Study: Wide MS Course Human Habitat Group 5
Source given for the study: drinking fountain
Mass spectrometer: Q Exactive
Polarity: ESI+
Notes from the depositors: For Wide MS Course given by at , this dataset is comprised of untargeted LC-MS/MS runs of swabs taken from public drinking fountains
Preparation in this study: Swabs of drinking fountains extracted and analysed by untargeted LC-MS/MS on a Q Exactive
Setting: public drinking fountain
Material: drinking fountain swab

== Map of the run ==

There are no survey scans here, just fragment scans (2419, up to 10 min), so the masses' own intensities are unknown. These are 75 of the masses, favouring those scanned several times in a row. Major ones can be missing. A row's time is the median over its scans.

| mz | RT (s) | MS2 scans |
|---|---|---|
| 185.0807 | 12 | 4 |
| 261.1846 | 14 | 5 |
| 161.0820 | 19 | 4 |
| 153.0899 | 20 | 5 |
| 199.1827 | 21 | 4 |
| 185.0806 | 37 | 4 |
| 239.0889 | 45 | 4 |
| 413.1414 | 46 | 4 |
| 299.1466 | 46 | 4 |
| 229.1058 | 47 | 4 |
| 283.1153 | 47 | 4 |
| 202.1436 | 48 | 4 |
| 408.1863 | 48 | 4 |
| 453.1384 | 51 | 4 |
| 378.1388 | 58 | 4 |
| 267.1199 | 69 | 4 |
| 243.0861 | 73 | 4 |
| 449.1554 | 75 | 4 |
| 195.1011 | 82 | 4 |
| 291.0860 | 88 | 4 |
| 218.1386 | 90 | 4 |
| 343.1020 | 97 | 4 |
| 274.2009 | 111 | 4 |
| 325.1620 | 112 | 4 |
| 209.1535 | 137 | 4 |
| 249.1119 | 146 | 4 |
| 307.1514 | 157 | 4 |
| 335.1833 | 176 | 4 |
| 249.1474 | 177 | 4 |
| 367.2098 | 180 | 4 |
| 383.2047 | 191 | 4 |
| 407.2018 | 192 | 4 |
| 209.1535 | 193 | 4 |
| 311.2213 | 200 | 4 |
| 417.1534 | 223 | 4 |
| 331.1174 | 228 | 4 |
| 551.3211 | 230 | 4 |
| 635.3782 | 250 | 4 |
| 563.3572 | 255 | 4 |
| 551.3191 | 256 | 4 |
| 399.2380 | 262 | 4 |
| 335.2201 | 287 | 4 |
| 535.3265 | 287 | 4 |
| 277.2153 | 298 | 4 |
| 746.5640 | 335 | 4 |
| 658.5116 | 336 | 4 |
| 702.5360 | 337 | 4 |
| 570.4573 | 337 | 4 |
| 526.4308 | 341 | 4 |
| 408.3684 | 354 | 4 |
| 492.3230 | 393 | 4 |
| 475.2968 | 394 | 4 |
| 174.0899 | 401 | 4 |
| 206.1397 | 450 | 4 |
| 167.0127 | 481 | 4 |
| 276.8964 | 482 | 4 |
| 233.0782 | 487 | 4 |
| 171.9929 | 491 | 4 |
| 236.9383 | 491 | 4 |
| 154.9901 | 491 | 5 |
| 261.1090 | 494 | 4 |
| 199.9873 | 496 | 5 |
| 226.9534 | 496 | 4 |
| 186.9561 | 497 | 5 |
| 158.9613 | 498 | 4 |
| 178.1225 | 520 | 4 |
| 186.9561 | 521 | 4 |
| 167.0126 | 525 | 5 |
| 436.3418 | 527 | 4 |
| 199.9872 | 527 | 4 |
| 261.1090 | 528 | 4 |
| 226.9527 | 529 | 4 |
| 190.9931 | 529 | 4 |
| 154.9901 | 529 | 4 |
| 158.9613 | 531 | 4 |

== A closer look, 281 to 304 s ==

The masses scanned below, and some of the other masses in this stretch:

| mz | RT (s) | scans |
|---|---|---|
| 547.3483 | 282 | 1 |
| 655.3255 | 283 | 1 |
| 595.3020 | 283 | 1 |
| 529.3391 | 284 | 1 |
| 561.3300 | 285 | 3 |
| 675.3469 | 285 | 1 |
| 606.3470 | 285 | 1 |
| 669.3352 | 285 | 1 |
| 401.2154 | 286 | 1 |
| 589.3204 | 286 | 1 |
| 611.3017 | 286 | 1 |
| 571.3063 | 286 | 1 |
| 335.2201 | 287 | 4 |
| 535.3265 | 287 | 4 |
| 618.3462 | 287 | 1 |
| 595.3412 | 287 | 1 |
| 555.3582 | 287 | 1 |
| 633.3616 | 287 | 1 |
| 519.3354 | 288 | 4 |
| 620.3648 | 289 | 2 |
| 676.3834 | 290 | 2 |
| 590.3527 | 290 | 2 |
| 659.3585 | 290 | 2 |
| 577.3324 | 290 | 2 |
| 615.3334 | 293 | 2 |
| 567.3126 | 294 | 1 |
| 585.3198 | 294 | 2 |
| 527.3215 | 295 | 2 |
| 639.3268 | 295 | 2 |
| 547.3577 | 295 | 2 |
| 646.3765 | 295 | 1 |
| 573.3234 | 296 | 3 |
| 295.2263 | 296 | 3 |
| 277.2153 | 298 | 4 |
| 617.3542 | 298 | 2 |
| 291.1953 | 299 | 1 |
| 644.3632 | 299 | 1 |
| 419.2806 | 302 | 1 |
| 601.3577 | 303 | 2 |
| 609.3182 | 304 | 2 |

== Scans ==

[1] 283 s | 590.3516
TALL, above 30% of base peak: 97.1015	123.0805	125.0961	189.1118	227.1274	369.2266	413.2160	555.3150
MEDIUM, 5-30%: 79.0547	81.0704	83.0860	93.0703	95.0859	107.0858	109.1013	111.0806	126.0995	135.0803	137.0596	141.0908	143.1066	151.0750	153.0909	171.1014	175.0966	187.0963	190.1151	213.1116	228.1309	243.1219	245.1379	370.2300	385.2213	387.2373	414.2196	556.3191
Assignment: Tentative composition C29H52NO11+.
Peaks: 79.0547: C6H7+ | 81.0704: C6H9+ | 83.0860: C6H11+ | 93.0703: C7H9+ | 95.0859: C7H11+ | 97.1015: C7H13+ | 107.0858: C8H11+ | 109.1013: C8H13+ | 111.0806: C7H11O+ | 137.0596: C8H9O2+ | 141.0908: C8H13O2+ | 143.1066: C8H15O2+ | 151.0750: C9H11O2+ | 171.1014: C9H15O3+ | 175.0966: C8H15O4+ | 187.0963: C9H15O4+ | 189.1118: C9H17O4+ | 213.1116: C11H17O4+ | 227.1274: C12H19O4+ | 243.1219: C12H19O5+ | 245.1379: C12H21O5+ | 369.2266: C20H33O6+ | 385.2213: C20H33O7+ | 387.2373: C20H35O7+ | 413.2160: C21H33O8+ | 555.3150: C29H47O10+

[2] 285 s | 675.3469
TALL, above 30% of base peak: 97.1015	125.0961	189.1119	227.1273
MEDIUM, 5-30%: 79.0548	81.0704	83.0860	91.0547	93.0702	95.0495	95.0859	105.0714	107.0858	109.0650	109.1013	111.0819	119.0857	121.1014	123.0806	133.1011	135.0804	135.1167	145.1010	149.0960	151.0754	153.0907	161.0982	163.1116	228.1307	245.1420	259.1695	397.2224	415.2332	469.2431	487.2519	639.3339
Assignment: Low-mass fragments fit 163.1116 C11H15O+, 145.1010 C11H13+, 135.1167 C10H15+, 119.0857 C9H11+, 109.1013 C8H13+, 109.0650 C7H9O+, 107.0858 C8H11+, 97.1015 C7H13+, 95.0859 C7H11+, 95.0495 C6H7O+, 93.0702 C7H9+, 91.0547 C7H7+, 83.0860 C6H11+, 81.0704 C6H9+, 79.0548 C6H7+. Ranked ion formulas (unconfirmed): C35H51N2O11+ 0.14. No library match.

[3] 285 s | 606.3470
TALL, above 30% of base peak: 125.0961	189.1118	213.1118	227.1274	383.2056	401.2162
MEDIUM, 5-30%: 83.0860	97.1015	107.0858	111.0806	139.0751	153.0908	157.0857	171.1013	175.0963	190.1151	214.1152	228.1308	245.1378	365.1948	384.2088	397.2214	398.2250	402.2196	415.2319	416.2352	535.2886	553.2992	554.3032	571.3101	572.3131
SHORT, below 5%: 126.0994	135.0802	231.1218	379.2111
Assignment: Tentative composition C29H52NO12+.
Peaks: 83.0860: C6H11+ | 97.1015: C7H13+ | 107.0858: C8H11+ | 111.0806: C7H11O+ | 139.0751: C8H11O2+ | 157.0857: C8H13O3+ | 171.1013: C9H15O3+ | 175.0963: C8H15O4+ | 189.1118: C9H17O4+ | 213.1118: C11H17O4+ | 227.1274: C12H19O4+ | 231.1218: C11H19O5+ | 245.1378: C12H21O5+ | 383.2056: C20H31O7+ | 397.2214: C21H33O7+ | 401.2162: C20H33O8+ | 415.2319: C21H35O8+ | 535.2886: C29H43O9+ | 553.2992: C29H45O10+ | 571.3101: C29H47O11+

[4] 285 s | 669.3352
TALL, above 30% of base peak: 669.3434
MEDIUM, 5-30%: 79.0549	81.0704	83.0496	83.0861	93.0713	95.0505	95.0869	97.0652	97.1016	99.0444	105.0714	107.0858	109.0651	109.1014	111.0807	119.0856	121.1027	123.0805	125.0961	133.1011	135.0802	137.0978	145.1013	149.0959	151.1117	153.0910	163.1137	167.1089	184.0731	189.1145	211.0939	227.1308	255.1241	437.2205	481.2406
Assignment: Low-mass fragments fit 151.1117 C10H15O+, 145.1013 C11H13+, 119.0856 C9H11+, 111.0807 C7H11O+, 109.1014 C8H13+, 109.0651 C7H9O+, 107.0858 C8H11+, 99.0444 C5H7O2+, 97.1016 C7H13+, 97.0652 C6H9O+, 83.0861 C6H11+, 83.0496 C5H7O+, 81.0704 C6H9+, 79.0549 C6H7+. Formula: undetermined. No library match.

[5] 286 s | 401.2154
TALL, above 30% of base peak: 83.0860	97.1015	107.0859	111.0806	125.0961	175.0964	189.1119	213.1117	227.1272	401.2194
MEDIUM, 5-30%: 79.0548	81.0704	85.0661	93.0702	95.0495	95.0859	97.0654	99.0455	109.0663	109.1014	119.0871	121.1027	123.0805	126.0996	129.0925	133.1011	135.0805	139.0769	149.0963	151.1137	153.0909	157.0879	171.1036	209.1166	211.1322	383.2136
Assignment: Tentatively (AA-BD)2 cylic, O=C1CCCCC(=O)OCCCCOC(=O)CCCCC(=O)OCCCCO1 or a related isomer (C20H32O8, [M+H]+). A better scan would help confirm this.
Peaks: 79.0548: C6H7+ | 81.0704: C6H9+ | 83.0860: C6H11+ | 93.0702: C7H9+ | 95.0495: C6H7O+ | 95.0859: C7H11+ | 97.0654: C6H9O+ | 97.1015: C7H13+ | 107.0859: C8H11+ | 109.1014: C8H13+ | 111.0806: C7H11O+ | 175.0964: C8H15O4+ | 189.1119: C9H17O4+ | 209.1166: C12H17O3+ | 211.1322: C12H19O3+ | 213.1117: C11H17O4+ | 227.1272: C12H19O4+ | 401.2194: C20H33O8+ precursor
Candidates, with the chance of each: (AA-BD)2 cylic, O=C1CCCCC(=O)OCCCCOC(=O)CCCCC(=O)OCCCCO1 as [M+H]+: 0.40 | (AA-BD)2 linear, O=C(O)CCCCC(=O)OCCCCOC(=O)CCCCC(=O)OCCCCO as [M+H-H2O]+: 0.03 | none of these: 0.57

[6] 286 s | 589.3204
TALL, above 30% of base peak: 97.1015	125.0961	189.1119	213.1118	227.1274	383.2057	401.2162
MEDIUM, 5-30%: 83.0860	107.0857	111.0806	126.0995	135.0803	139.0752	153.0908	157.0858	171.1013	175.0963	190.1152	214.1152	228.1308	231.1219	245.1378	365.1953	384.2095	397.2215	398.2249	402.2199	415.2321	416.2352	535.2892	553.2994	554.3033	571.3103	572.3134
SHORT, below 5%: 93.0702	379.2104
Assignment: Tentative composition C29H49O12+.
Peaks: 83.0860: C6H11+ | 93.0702: C7H9+ | 97.1015: C7H13+ | 107.0857: C8H11+ | 111.0806: C7H11O+ | 139.0752: C8H11O2+ | 157.0858: C8H13O3+ | 171.1013: C9H15O3+ | 175.0963: C8H15O4+ | 189.1119: C9H17O4+ | 213.1118: C11H17O4+ | 227.1274: C12H19O4+ | 231.1219: C11H19O5+ | 245.1378: C12H21O5+ | 365.1953: C20H29O6+ | 379.2104: C21H31O6+ | 383.2057: C20H31O7+ | 397.2215: C21H33O7+ | 401.2162: C20H33O8+ | 415.2321: C21H35O8+ | 535.2892: C29H43O9+ | 553.2994: C29H45O10+ | 571.3103: C29H47O11+

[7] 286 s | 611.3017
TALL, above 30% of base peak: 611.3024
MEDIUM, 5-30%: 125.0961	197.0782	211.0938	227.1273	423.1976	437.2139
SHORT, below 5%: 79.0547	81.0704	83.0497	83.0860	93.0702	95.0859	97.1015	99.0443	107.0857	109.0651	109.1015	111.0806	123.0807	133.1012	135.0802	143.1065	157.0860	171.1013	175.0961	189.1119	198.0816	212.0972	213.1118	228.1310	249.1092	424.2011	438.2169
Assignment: Tentative composition C29H48NaO12+.
Peaks: 79.0547: C6H7+ | 81.0704: C6H9+ | 83.0497: C5H7O+ | 83.0860: C6H11+ | 93.0702: C7H9+ | 95.0859: C7H11+ | 97.1015: C7H13+ | 99.0443: C5H7O2+ | 107.0857: C8H11+ | 109.0651: C7H9O+ | 109.1015: C8H13+ | 111.0806: C7H11O+ | 143.1065: C8H15O2+ | 157.0860: C8H13O3+ | 171.1013: C9H15O3+ | 175.0961: C8H15O4+ | 189.1119: C9H17O4+ | 197.0782: C8H14NaO4+ | 211.0938: C9H16NaO4+ | 213.1118: C11H17O4+ | 227.1273: C12H19O4+ | 249.1092: C12H18NaO4+ | 423.1976: C20H32NaO8+ | 437.2139: C21H34NaO8+ | 611.3024: C29H48NaO12+ precursor

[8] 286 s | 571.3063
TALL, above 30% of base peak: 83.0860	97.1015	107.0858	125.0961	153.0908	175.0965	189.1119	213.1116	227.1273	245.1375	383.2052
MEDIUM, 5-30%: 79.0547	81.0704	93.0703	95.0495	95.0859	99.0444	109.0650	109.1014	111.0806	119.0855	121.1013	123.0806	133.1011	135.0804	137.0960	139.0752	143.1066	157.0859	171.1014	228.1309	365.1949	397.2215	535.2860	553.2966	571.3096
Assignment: Losses from the precursor: H2O to 553.2966, 2 H2O to 535.2860. Low-mass fragments fit 157.0859 C8H13O3+, 143.1066 C8H15O2+, 137.0960 C9H13O+, 119.0855 C9H11+, 111.0806 C7H11O+, 109.1014 C8H13+, 109.0650 C7H9O+, 107.0858 C8H11+, 99.0444 C5H7O2+, 97.1015 C7H13+, 95.0859 C7H11+, 95.0495 C6H7O+, 93.0703 C7H9+, 83.0860 C6H11+, 81.0704 C6H9+, 79.0547 C6H7+. Ranked ion formulas (unconfirmed): C27H48NaO11+ 0.25. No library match.

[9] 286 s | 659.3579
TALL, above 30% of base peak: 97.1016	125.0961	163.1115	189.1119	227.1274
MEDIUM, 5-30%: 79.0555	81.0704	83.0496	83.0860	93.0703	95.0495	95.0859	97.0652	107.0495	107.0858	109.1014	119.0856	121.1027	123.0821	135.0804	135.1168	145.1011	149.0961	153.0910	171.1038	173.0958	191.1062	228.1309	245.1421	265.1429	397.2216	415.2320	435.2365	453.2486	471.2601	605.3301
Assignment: Low-mass fragments fit 145.1011 C11H13+, 135.1168 C10H15+, 119.0856 C9H11+, 109.1014 C8H13+, 107.0858 C8H11+, 107.0495 C7H7O+, 97.1016 C7H13+, 97.0652 C6H9O+, 95.0859 C7H11+, 95.0495 C6H7O+, 93.0703 C7H9+, 83.0860 C6H11+, 83.0496 C5H7O+, 81.0704 C6H9+. Formula: undetermined. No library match.

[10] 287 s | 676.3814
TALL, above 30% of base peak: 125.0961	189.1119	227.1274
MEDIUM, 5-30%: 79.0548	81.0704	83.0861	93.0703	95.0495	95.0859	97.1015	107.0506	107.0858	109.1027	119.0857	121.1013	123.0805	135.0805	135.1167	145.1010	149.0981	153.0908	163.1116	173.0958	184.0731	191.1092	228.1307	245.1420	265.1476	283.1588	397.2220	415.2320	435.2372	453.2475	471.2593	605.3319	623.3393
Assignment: Low-mass fragments fit 163.1116 C11H15O+, 145.1010 C11H13+, 135.1167 C10H15+, 119.0857 C9H11+, 107.0858 C8H11+, 97.1015 C7H13+, 95.0859 C7H11+, 95.0495 C6H7O+, 93.0703 C7H9+, 83.0861 C6H11+, 81.0704 C6H9+, 79.0548 C6H7+. Formula: undetermined. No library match.

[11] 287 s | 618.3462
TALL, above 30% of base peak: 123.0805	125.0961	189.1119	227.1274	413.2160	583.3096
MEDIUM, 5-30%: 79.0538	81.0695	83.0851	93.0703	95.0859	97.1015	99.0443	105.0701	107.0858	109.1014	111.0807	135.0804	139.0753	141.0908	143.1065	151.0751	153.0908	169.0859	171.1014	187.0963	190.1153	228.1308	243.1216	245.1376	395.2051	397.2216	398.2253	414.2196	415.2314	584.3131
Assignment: Tentative composition C30H52NO12+. This ion alone may not settle the call.
Peaks: 79.0538: C6H7+ | 81.0695: C6H9+ | 83.0851: C6H11+ | 93.0703: C7H9+ | 95.0859: C7H11+ | 97.1015: C7H13+ | 99.0443: C5H7O2+ | 105.0701: C8H9+ | 107.0858: C8H11+ | 109.1014: C8H13+ | 111.0807: C7H11O+ | 139.0753: C8H11O2+ | 141.0908: C8H13O2+ | 143.1065: C8H15O2+ | 151.0751: C9H11O2+ | 169.0859: C9H13O3+ | 171.1014: C9H15O3+ | 187.0963: C9H15O4+ | 189.1119: C9H17O4+ | 227.1274: C12H19O4+ | 245.1376: C12H21O5+ | 395.2051: C21H31O7+ | 397.2216: C21H33O7+ | 413.2160: C21H33O8+ | 415.2314: C21H35O8+ | 583.3096: C30H47O11+

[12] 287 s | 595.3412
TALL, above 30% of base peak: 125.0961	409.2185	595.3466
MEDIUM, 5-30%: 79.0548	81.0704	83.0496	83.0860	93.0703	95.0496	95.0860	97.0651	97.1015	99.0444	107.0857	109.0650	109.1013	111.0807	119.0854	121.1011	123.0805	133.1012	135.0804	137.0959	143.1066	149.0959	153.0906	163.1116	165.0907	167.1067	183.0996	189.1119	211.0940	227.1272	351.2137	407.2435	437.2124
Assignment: Tentative composition C30H52NaO10+.
Peaks: 79.0548: C6H7+ | 81.0704: C6H9+ | 83.0496: C5H7O+ | 83.0860: C6H11+ | 93.0703: C7H9+ | 95.0496: C6H7O+ | 95.0860: C7H11+ | 97.0651: C6H9O+ | 97.1015: C7H13+ | 99.0444: C5H7O2+ | 107.0857: C8H11+ | 109.0650: C7H9O+ | 109.1013: C8H13+ | 111.0807: C7H11O+ | 119.0854: C9H11+ | 137.0959: C9H13O+ | 143.1066: C8H15O2+ | 163.1116: C11H15O+ | 165.0907: C10H13O2+ | 167.1067: C10H15O2+ | 183.0996: C8H16NaO3+ | 189.1119: C9H17O4+ | 211.0940: C9H16NaO4+ | 227.1272: C12H19O4+ | 351.2137: C18H32NaO5+ | 407.2435: C23H35O6+ | 409.2185: C20H34NaO7+ | 595.3466: C30H52NaO10+ precursor

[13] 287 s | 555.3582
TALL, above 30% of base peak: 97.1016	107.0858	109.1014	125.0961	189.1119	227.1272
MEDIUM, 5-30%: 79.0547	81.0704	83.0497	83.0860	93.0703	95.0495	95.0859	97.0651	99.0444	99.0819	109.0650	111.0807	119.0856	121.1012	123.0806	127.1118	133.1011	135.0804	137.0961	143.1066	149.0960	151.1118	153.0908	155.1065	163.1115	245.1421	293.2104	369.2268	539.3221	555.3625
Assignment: Low-mass fragments fit 155.1065 C9H15O2+, 151.1118 C10H15O+, 143.1066 C8H15O2+, 137.0961 C9H13O+, 127.1118 C8H15O+, 119.0856 C9H11+, 111.0807 C7H11O+, 109.1014 C8H13+, 109.0650 C7H9O+, 107.0858 C8H11+, 99.0444 C5H7O2+, 97.1016 C7H13+, 97.0651 C6H9O+, 95.0859 C7H11+, 95.0495 C6H7O+, 93.0703 C7H9+, 83.0860 C6H11+, 83.0497 C5H7O+, 81.0704 C6H9+, 79.0547 C6H7+. Formula: undetermined. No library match.

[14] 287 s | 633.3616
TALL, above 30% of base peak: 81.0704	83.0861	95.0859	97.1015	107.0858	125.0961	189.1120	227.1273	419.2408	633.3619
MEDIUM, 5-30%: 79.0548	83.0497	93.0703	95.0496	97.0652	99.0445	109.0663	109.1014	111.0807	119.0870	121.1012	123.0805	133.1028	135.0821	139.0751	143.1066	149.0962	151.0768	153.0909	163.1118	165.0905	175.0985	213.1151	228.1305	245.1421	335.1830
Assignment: Low-mass fragments fit 163.1118 C11H15O+, 143.1066 C8H15O2+, 111.0807 C7H11O+, 109.1014 C8H13+, 107.0858 C8H11+, 99.0445 C5H7O2+, 97.1015 C7H13+, 97.0652 C6H9O+, 95.0859 C7H11+, 95.0496 C6H7O+, 93.0703 C7H9+, 83.0861 C6H11+, 83.0497 C5H7O+, 81.0704 C6H9+, 79.0548 C6H7+. Formula: undetermined. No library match.

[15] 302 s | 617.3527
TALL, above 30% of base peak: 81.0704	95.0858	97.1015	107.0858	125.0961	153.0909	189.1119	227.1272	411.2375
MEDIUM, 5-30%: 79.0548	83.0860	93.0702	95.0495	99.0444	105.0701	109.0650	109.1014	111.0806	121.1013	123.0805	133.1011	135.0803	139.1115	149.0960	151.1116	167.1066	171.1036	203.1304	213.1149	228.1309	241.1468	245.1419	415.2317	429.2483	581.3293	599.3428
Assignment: Tentative composition C31H53O12+.
Peaks: 79.0548: C6H7+ | 81.0704: C6H9+ | 83.0860: C6H11+ | 93.0702: C7H9+ | 95.0495: C6H7O+ | 95.0858: C7H11+ | 97.1015: C7H13+ | 99.0444: C5H7O2+ | 105.0701: C8H9+ | 107.0858: C8H11+ | 109.0650: C7H9O+ | 109.1014: C8H13+ | 111.0806: C7H11O+ | 139.1115: C9H15O+ | 151.1116: C10H15O+ | 167.1066: C10H15O2+ | 189.1119: C9H17O4+ | 227.1272: C12H19O4+ | 411.2375: C22H35O7+ | 415.2317: C21H35O8+ | 429.2483: C22H37O8+ | 599.3428: C31H51O11+

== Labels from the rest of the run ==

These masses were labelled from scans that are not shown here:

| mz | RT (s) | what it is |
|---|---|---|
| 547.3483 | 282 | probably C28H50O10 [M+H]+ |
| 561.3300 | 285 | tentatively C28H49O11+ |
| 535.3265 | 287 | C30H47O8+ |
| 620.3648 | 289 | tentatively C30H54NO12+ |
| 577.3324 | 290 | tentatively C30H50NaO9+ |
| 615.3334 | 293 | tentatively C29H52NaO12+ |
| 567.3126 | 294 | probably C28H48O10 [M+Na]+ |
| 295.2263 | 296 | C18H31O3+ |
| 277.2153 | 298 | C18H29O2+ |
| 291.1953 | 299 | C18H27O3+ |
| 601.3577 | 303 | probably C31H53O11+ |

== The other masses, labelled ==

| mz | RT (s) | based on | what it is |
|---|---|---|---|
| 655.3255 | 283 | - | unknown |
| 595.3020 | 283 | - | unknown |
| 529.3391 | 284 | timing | probably [M+H-H2O]+ of the molecule that gives 547.3483 (C28H50O10) |
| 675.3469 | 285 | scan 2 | unknown |
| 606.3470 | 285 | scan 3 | tentatively C29H52NO12+ |
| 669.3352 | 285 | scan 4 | unknown |
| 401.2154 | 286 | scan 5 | tentatively (AA-BD)2 cylic or an isomer, C20H32O8 [M+H]+, usually a lab contaminant |
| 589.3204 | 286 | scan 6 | tentatively C29H49O12+ |
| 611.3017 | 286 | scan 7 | tentatively C29H48NaO12+ |
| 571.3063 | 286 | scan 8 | unknown |
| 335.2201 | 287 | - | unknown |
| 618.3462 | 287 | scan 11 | tentatively C30H52NO12+ |
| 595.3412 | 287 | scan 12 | tentatively C30H52NaO10+ |
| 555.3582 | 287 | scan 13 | unknown |
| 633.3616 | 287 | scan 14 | unknown |
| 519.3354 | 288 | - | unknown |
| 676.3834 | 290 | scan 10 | unknown |
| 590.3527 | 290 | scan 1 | tentatively C29H52NO11+ |
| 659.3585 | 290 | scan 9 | unknown |
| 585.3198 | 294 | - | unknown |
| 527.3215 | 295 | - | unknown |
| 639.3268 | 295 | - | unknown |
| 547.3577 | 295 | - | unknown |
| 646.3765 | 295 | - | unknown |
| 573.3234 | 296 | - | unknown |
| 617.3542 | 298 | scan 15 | tentatively C31H53O12+ |
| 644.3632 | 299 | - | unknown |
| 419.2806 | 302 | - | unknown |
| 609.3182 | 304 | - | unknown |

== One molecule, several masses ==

- At 282 s, 2 masses probably come from one molecule, C28H50O10: 547.3483 [M+H]+ and 529.3391 [M+H-H2O]+.